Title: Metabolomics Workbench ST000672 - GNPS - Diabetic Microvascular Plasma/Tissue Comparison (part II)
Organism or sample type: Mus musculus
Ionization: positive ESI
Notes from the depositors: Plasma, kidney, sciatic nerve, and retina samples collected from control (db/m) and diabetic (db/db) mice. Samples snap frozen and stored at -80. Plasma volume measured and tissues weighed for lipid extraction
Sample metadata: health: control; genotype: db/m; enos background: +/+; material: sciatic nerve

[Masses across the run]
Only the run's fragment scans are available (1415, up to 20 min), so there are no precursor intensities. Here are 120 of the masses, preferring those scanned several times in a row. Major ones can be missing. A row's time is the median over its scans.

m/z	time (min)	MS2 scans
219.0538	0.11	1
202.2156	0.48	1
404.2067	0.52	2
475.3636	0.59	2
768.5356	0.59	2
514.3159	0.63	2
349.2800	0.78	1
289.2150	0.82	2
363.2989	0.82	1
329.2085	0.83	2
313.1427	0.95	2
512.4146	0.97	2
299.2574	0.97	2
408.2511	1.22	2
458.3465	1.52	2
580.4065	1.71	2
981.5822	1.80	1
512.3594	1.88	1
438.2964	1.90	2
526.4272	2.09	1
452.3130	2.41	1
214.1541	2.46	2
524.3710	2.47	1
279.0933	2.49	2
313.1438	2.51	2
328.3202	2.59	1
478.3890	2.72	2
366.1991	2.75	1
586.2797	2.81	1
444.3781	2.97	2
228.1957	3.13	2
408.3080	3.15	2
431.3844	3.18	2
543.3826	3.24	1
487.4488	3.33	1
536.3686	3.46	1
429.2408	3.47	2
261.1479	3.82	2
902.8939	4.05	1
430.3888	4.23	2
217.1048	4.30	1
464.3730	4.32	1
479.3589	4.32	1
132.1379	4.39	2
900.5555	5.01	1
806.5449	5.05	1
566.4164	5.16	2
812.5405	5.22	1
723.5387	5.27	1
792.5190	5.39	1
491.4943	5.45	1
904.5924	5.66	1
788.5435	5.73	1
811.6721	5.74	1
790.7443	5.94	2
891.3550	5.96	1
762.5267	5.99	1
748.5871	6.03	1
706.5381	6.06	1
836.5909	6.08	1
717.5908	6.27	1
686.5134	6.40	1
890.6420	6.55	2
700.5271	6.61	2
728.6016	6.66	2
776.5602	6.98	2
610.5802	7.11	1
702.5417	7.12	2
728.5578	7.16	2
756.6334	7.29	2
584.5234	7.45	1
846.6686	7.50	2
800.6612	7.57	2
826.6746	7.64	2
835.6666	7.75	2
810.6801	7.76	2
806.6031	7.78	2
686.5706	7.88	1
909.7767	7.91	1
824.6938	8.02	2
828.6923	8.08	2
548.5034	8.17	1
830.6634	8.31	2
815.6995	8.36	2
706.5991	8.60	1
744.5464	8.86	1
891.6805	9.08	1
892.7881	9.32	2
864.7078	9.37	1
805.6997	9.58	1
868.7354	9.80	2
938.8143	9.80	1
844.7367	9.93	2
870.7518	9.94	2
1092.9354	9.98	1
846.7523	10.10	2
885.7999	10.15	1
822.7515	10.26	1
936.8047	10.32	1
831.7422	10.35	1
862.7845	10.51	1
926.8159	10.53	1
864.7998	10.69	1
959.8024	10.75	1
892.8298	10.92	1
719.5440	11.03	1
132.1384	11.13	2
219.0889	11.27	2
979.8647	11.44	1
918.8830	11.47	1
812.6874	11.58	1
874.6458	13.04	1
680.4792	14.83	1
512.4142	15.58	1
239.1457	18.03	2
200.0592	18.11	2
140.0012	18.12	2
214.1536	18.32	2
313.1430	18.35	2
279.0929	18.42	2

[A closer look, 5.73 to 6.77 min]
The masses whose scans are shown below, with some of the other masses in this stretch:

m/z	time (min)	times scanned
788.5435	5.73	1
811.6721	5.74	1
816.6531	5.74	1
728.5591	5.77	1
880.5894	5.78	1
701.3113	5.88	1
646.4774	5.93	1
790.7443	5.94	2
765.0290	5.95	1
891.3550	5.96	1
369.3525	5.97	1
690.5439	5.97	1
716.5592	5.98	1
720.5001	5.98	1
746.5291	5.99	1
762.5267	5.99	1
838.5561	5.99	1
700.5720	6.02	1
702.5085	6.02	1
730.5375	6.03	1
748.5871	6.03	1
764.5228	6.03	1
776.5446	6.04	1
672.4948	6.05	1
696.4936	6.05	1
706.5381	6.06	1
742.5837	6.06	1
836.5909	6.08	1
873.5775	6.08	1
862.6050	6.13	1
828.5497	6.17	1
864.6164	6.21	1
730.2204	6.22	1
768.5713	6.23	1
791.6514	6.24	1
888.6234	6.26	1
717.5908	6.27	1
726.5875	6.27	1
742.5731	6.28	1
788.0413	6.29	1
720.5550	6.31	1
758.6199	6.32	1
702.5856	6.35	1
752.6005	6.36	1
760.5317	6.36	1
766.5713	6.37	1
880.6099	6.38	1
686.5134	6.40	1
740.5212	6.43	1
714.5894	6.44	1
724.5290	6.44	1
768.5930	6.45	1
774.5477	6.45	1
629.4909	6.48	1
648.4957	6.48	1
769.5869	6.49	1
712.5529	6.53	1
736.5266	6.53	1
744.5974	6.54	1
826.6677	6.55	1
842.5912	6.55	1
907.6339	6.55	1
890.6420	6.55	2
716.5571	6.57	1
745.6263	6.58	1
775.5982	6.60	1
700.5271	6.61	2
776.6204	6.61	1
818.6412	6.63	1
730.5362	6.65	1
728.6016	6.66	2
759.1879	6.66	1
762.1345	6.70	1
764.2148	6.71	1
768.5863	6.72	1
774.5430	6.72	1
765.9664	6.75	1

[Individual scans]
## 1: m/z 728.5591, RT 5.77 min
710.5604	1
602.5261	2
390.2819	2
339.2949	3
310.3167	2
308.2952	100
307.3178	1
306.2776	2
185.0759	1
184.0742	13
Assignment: Assigned ions: 308.2952 C20H38NO+, 184.0742 C5H15NO4P+. Ion C41H79NO7P+, likely [M+H]+ of C41H78NO7P; structure open. Estimated probability 0.81.
Possible structures for C41H78NO7P [M+H]+ (probability): CCCCCC=CCC=CCCCCCCCCOCC(O)COP(=O)(O)OCCNC(=O)CCCCCCCCCC=CCCCCCC 0.10; none of these 0.90

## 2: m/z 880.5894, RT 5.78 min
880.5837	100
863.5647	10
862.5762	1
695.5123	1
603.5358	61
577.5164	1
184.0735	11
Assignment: Lipid: PI 36:2 (C45H83O13P, [M+NH4]+).

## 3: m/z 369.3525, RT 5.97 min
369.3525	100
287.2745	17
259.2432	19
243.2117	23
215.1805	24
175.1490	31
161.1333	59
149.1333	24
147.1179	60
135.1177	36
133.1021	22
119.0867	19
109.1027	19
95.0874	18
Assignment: Peaks explained: 175.1490 C13H19+, 161.1333 C12H17+, 147.1179 C11H15+, 135.1177 C10H15+. Ion formula C27H45+; adduct and structure open. Estimated probability 1.00.

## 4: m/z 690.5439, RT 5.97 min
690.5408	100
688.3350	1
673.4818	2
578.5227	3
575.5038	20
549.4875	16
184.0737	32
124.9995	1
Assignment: Lipid: PC O-30:1 (C38H76NO7P, [M+H]+). Sum composition; the individual chains are not resolved.

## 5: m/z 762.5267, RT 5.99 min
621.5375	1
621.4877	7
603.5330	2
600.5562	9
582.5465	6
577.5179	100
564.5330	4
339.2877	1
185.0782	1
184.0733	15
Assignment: phosphatidylserine; PS 34:1; C40H76NO10P; [M+H]+.

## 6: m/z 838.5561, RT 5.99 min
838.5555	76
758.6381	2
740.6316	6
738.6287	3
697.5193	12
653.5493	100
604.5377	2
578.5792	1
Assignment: Lipid: PS 40:5 (C46H80NO10P, [M+H]+).

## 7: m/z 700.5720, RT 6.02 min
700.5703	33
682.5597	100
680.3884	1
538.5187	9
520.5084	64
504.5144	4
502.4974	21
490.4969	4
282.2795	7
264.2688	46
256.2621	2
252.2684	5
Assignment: Assigned product ions: 682.5597 C40H76NO7+, 520.5084 C34H66NO2+, 502.4974 C34H64NO+, 264.2688 C18H34N+. Fragments are those of a hexosylceramide. Mass fits HexCer 18:1;O2/16:0, C40H77NO8, as [M+H]+.

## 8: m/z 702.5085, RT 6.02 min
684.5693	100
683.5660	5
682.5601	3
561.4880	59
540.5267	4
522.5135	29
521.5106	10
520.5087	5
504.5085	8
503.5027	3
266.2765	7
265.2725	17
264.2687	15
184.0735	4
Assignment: phosphatidylethanolamine; PE 33:2; C38H72NO8P; [M+H]+.

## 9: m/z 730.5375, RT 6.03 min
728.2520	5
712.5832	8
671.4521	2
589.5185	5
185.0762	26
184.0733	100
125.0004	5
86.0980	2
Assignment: Fragments are those of a phosphatidylcholine. Mass fits PC 32:2, C40H76NO8P, as [M+H]+.

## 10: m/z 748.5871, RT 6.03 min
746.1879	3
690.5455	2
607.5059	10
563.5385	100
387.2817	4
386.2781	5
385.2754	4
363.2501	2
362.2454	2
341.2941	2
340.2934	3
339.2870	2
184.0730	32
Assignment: Ion formula probably C41H83NO8P+. Estimated probability 0.88.

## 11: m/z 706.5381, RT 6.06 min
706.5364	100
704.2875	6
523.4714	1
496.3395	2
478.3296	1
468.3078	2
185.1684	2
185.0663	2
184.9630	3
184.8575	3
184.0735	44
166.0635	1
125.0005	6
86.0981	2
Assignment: Lipid: PC 30:0 (C38H76NO8P, [M+H]+). Only the total of carbons and double bonds is known.

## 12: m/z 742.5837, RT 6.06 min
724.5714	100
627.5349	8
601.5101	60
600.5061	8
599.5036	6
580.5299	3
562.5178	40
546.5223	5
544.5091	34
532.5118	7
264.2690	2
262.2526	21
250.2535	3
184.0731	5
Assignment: Fragment formulas: 724.5714 C42H78NO8+, 562.5178 C36H68NO3+. Ion C42H80NO9+, likely [M+H]+ of C42H79NO9; structure open. Estimated probability 0.99.

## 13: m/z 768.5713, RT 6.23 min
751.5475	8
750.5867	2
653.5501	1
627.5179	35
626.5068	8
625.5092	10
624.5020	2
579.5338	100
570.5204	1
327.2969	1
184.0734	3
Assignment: phosphatidylglycerol (or its isomer BMP); PG 34:0; C40H79O10P; [M+NH4]+. Sum composition; the individual chains are not resolved.

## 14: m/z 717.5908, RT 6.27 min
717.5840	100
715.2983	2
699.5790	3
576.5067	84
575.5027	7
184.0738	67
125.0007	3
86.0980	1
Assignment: Level 3: SM 35:1;O2 | C40H81N2O6P | [M+H]+. Only the total of carbons and double bonds is known.

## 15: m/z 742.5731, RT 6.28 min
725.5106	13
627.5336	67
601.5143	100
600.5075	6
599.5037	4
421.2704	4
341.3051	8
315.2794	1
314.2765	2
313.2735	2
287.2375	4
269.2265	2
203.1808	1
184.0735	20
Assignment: Formula candidates: C42H81NO7P+, score 0.81. If right, neutral C42H80NO7P, [M+H]+. Assuming C42H81NO7P+: assigned product ions: 627.5336 C41H71O4+, 341.3051 C21H41O3+, 287.2375 C20H31O+, 184.0735 C5H15NO4P+.

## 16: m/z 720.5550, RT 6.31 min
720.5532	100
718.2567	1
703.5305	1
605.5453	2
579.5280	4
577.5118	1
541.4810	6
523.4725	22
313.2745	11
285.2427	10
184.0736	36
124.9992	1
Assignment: Ion formula probably C39H79NO8P+. This scan alone may not settle the call. Estimated probability 0.82.

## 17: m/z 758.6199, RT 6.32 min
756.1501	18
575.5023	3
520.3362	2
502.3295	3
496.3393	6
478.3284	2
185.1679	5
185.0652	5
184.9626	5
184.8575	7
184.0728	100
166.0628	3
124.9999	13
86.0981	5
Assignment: Ion C42H85N3O6P+, likely [M+NH4]+ of C42H81N2O6P; structure open. Estimated probability 0.81.

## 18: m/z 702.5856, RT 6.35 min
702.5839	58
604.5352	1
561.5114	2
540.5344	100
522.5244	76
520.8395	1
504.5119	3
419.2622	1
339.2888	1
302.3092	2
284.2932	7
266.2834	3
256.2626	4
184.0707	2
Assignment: C40H79NO8, [M+H]+: HexCer 34:0;O2 or an isomer (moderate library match).

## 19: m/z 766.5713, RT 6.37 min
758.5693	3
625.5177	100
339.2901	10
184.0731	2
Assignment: Ion formula C44H81NO7P+; adduct and structure open. Estimated probability 0.99. Class: Glycerophospholipids.

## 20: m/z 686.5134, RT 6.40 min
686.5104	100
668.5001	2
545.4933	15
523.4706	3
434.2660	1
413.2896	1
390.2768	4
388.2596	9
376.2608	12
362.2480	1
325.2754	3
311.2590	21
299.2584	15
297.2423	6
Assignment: Fragments: 545.4933 C36H65O3+, 311.2590 C19H35O3+. Ion C38H73NO7P+, likely [M+H]+ of C38H72NO7P; structure open. Estimated probability 0.97.

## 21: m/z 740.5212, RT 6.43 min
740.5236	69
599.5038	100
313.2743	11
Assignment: Fragment formulas: 599.5038 C39H67O4+, 313.2743 C19H37O3+. Ion formula C41H75NO8P+; adduct and structure open. Estimated probability 1.00.

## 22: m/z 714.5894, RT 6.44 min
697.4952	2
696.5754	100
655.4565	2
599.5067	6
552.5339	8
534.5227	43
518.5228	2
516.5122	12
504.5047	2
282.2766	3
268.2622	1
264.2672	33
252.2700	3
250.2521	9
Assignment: Assigned ions: 696.5754 C41H78NO7+, 599.5067 C39H67O4+, 552.5339 C35H70NO3+, 534.5227 C35H68NO2+, 516.5122 C35H66NO+, 250.2521 C17H32N+. The fragments point to hexosylceramide: HexCer 18:1;O2/17:0, C41H79NO8, [M+H]+.

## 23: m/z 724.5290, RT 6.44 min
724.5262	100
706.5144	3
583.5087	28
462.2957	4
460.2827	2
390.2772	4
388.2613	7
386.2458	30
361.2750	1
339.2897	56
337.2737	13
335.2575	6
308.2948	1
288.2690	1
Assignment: Tentatively the lipid PE O-36:5 (C41H74NO7P, [M+H]+). Estimated probability 0.64.

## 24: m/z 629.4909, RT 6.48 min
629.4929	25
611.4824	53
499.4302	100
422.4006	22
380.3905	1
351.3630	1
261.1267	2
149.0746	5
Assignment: Ion C35H69N2O5S+, likely [M+H]+ of C35H68N2O5S; structure open. Estimated probability 0.98.
Possible structures for C35H68N2O5S [M+H]+ (probability): CCCCCCCCCCCCCCCCCCCCCCCC(=O)SCCNC(=O)CCNC(=O)C(O)C(C)(C)CO (in silico) 0.11; none of these 0.89

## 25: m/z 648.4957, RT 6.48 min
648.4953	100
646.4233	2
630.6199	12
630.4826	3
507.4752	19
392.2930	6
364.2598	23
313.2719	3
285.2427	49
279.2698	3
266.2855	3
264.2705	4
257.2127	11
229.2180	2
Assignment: Formula candidates: C37H66N3O6+, score 0.09.

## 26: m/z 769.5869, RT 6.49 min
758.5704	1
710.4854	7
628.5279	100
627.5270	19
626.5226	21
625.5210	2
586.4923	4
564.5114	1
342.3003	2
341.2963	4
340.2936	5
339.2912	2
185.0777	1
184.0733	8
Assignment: Ion formula probably C44H83NO7P+. The selected precursor is its M+1 isotope peak.

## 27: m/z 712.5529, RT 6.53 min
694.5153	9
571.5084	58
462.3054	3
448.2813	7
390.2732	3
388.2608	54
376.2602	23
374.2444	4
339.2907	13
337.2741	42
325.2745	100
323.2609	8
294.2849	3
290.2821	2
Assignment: Formula candidates: C44H74NO6+, score 0.14.

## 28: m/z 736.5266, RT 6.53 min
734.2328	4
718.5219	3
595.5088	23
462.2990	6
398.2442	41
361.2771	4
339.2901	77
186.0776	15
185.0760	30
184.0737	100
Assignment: Precursor loses C2H8NO4P to 595.5088. Fragment formulas: 462.2990 C23H45NO6P+, 339.2901 C21H39O3+, 184.0737 C5H15NO4P+. Ion formula probably C42H75NO7P+. Estimated probability 0.78.

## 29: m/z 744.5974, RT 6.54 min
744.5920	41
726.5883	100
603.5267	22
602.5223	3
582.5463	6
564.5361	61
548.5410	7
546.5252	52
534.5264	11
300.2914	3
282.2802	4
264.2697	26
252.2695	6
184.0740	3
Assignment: Precursor loses H2O to 726.5883, C6H12O6 to 564.5361. Assigned product ions: 726.5883 C42H80NO8+, 564.5361 C36H70NO3+, 548.5410 C36H70NO2+, 546.5252 C36H68NO2+, 534.5264 C35H68NO2+, 264.2697 C18H34N+. Tentatively the lipid HexCer 36:1;O3 (C42H81NO9, [M+H]+). Estimated probability 0.54.

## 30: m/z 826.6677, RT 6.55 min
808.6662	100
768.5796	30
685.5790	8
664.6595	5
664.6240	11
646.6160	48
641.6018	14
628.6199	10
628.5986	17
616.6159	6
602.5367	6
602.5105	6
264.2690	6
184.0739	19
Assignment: Fragments: 664.6240 C42H82NO4+, 646.6160 C42H80NO3+, 264.2690 C18H34N+, 184.0739 C5H15NO4P+. Ion formula probably C48H93NO7P+.

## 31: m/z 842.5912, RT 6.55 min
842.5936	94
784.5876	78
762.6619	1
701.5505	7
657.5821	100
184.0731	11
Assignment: Level 3: PS 40:3 | C46H84NO10P | [M+H]+. Sum composition; the individual chains are not resolved.

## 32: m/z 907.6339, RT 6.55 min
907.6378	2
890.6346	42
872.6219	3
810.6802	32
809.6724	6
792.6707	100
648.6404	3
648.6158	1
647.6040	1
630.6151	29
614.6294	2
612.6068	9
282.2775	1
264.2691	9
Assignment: Likely the lipid SHexCer 42:2;O3 (C48H91NO12S, [M+H]+). The selected precursor is its M+1 isotope peak. Estimated probability 0.86.

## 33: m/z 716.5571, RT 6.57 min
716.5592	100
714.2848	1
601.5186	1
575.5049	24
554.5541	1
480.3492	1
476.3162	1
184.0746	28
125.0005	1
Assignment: Level 3: PC O-32:2 | C40H78NO7P | [M+H]+. Sum composition; the individual chains are not resolved.

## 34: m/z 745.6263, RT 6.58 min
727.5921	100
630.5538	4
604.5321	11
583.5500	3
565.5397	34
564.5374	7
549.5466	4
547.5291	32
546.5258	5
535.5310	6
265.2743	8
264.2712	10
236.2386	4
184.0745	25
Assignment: Ion formula probably C42H85N2O8+. This ion alone may not settle the call.

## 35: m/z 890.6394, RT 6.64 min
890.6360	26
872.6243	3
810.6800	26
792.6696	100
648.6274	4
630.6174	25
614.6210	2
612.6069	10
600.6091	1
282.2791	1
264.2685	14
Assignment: Assigned ions: 810.6800 C48H92NO8+, 630.6174 C42H80NO2+, 264.2685 C18H34N+. Ion formula C48H92NO11S+; adduct and structure open.

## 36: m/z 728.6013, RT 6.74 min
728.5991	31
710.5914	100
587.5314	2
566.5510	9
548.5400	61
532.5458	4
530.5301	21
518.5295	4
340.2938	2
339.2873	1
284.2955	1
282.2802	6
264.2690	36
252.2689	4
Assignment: Fragment formulas: 710.5914 C42H80NO7+, 548.5400 C36H70NO2+, 530.5301 C36H68NO+, 264.2690 C18H34N+. Level 3: HexCer 18:1;O2/18:0 | C42H81NO8 | [M+H]+.

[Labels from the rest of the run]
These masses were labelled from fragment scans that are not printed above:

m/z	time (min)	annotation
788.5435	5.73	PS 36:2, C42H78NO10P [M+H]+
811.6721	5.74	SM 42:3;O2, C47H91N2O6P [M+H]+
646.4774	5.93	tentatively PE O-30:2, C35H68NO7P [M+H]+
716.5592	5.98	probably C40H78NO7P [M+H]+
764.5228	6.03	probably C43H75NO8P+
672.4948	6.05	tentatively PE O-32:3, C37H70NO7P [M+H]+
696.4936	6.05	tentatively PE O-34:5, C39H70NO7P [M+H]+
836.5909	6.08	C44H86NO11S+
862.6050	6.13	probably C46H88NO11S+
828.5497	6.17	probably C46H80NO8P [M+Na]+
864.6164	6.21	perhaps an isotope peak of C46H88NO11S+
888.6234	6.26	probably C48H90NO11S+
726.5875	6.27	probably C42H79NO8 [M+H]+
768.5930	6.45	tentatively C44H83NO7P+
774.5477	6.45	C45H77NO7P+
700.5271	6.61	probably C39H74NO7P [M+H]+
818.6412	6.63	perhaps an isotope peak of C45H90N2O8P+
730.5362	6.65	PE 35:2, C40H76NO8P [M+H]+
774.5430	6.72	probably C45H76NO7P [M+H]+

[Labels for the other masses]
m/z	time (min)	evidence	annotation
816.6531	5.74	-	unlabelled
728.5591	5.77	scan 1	probably C41H78NO7P [M+H]+
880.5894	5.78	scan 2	PI 36:2, C45H83O13P [M+NH4]+
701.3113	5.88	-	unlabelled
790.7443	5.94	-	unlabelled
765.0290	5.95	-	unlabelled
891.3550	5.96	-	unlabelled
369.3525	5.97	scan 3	C27H45+
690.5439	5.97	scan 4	PC O-30:1, C38H76NO7P [M+H]+
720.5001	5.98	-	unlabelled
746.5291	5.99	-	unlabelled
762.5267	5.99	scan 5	PS 34:1, C40H76NO10P [M+H]+
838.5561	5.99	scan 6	PS 40:5, C46H80NO10P [M+H]+
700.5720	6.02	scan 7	HexCer 18:1;O2/16:0, C40H77NO8 [M+H]+
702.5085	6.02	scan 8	PE 33:2, C38H72NO8P [M+H]+
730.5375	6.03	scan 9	PC 32:2, C40H76NO8P [M+H]+
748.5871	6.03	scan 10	tentatively C41H83NO8P+
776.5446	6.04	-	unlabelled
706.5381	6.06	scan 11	PC 30:0, C38H76NO8P [M+H]+
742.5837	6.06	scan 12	probably C42H79NO9 [M+H]+
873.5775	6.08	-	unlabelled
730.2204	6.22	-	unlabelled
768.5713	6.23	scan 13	PG 34:0 or its isomer BMP, C40H79O10P [M+NH4]+
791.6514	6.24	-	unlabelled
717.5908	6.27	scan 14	SM 35:1;O2, C40H81N2O6P [M+H]+
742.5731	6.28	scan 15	unlabelled
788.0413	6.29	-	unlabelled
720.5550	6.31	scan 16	tentatively C39H79NO8P+
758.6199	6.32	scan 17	probably C42H81N2O6P [M+NH4]+
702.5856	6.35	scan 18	tentatively HexCer 34:0;O2 or an isomer, C40H79NO8 [M+H]+
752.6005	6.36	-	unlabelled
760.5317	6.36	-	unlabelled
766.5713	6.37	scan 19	C44H81NO7P+
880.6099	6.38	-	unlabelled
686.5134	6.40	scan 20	probably C38H72NO7P [M+H]+
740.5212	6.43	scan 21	C41H75NO8P+
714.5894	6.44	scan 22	HexCer 18:1;O2/17:0, C41H79NO8 [M+H]+
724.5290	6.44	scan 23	tentatively PE O-36:5, C41H74NO7P [M+H]+
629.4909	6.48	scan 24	probably C35H68N2O5S [M+H]+
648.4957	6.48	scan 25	unlabelled
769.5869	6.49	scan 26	perhaps an isotope peak of C44H83NO7P+
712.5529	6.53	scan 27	unlabelled
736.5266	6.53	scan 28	tentatively C42H75NO7P+
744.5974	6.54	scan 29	tentatively HexCer 36:1;O3, C42H81NO9 [M+H]+
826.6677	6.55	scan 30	tentatively C48H93NO7P+
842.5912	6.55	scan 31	PS 40:3, C46H84NO10P [M+H]+
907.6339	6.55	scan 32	perhaps an isotope peak of C48H92NO12S+
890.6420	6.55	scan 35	probably C48H92NO11S+
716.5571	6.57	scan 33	PC O-32:2, C40H78NO7P [M+H]+
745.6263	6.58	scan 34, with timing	probably [M+NH4]+ of the molecule that gives 728.6016 (HexCer 18:1;O2/18:0)
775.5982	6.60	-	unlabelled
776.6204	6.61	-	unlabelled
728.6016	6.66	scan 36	HexCer 18:1;O2/18:0, C42H81NO8 [M+H]+
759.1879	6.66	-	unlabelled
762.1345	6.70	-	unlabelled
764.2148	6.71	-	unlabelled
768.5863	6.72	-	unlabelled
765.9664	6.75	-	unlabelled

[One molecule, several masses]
- At 6.66 min, 2 masses probably come from one molecule, HexCer 18:1;O2/18:0 (C42H81NO8): 728.6016 [M+H]+ and 745.6263 [M+NH4]+.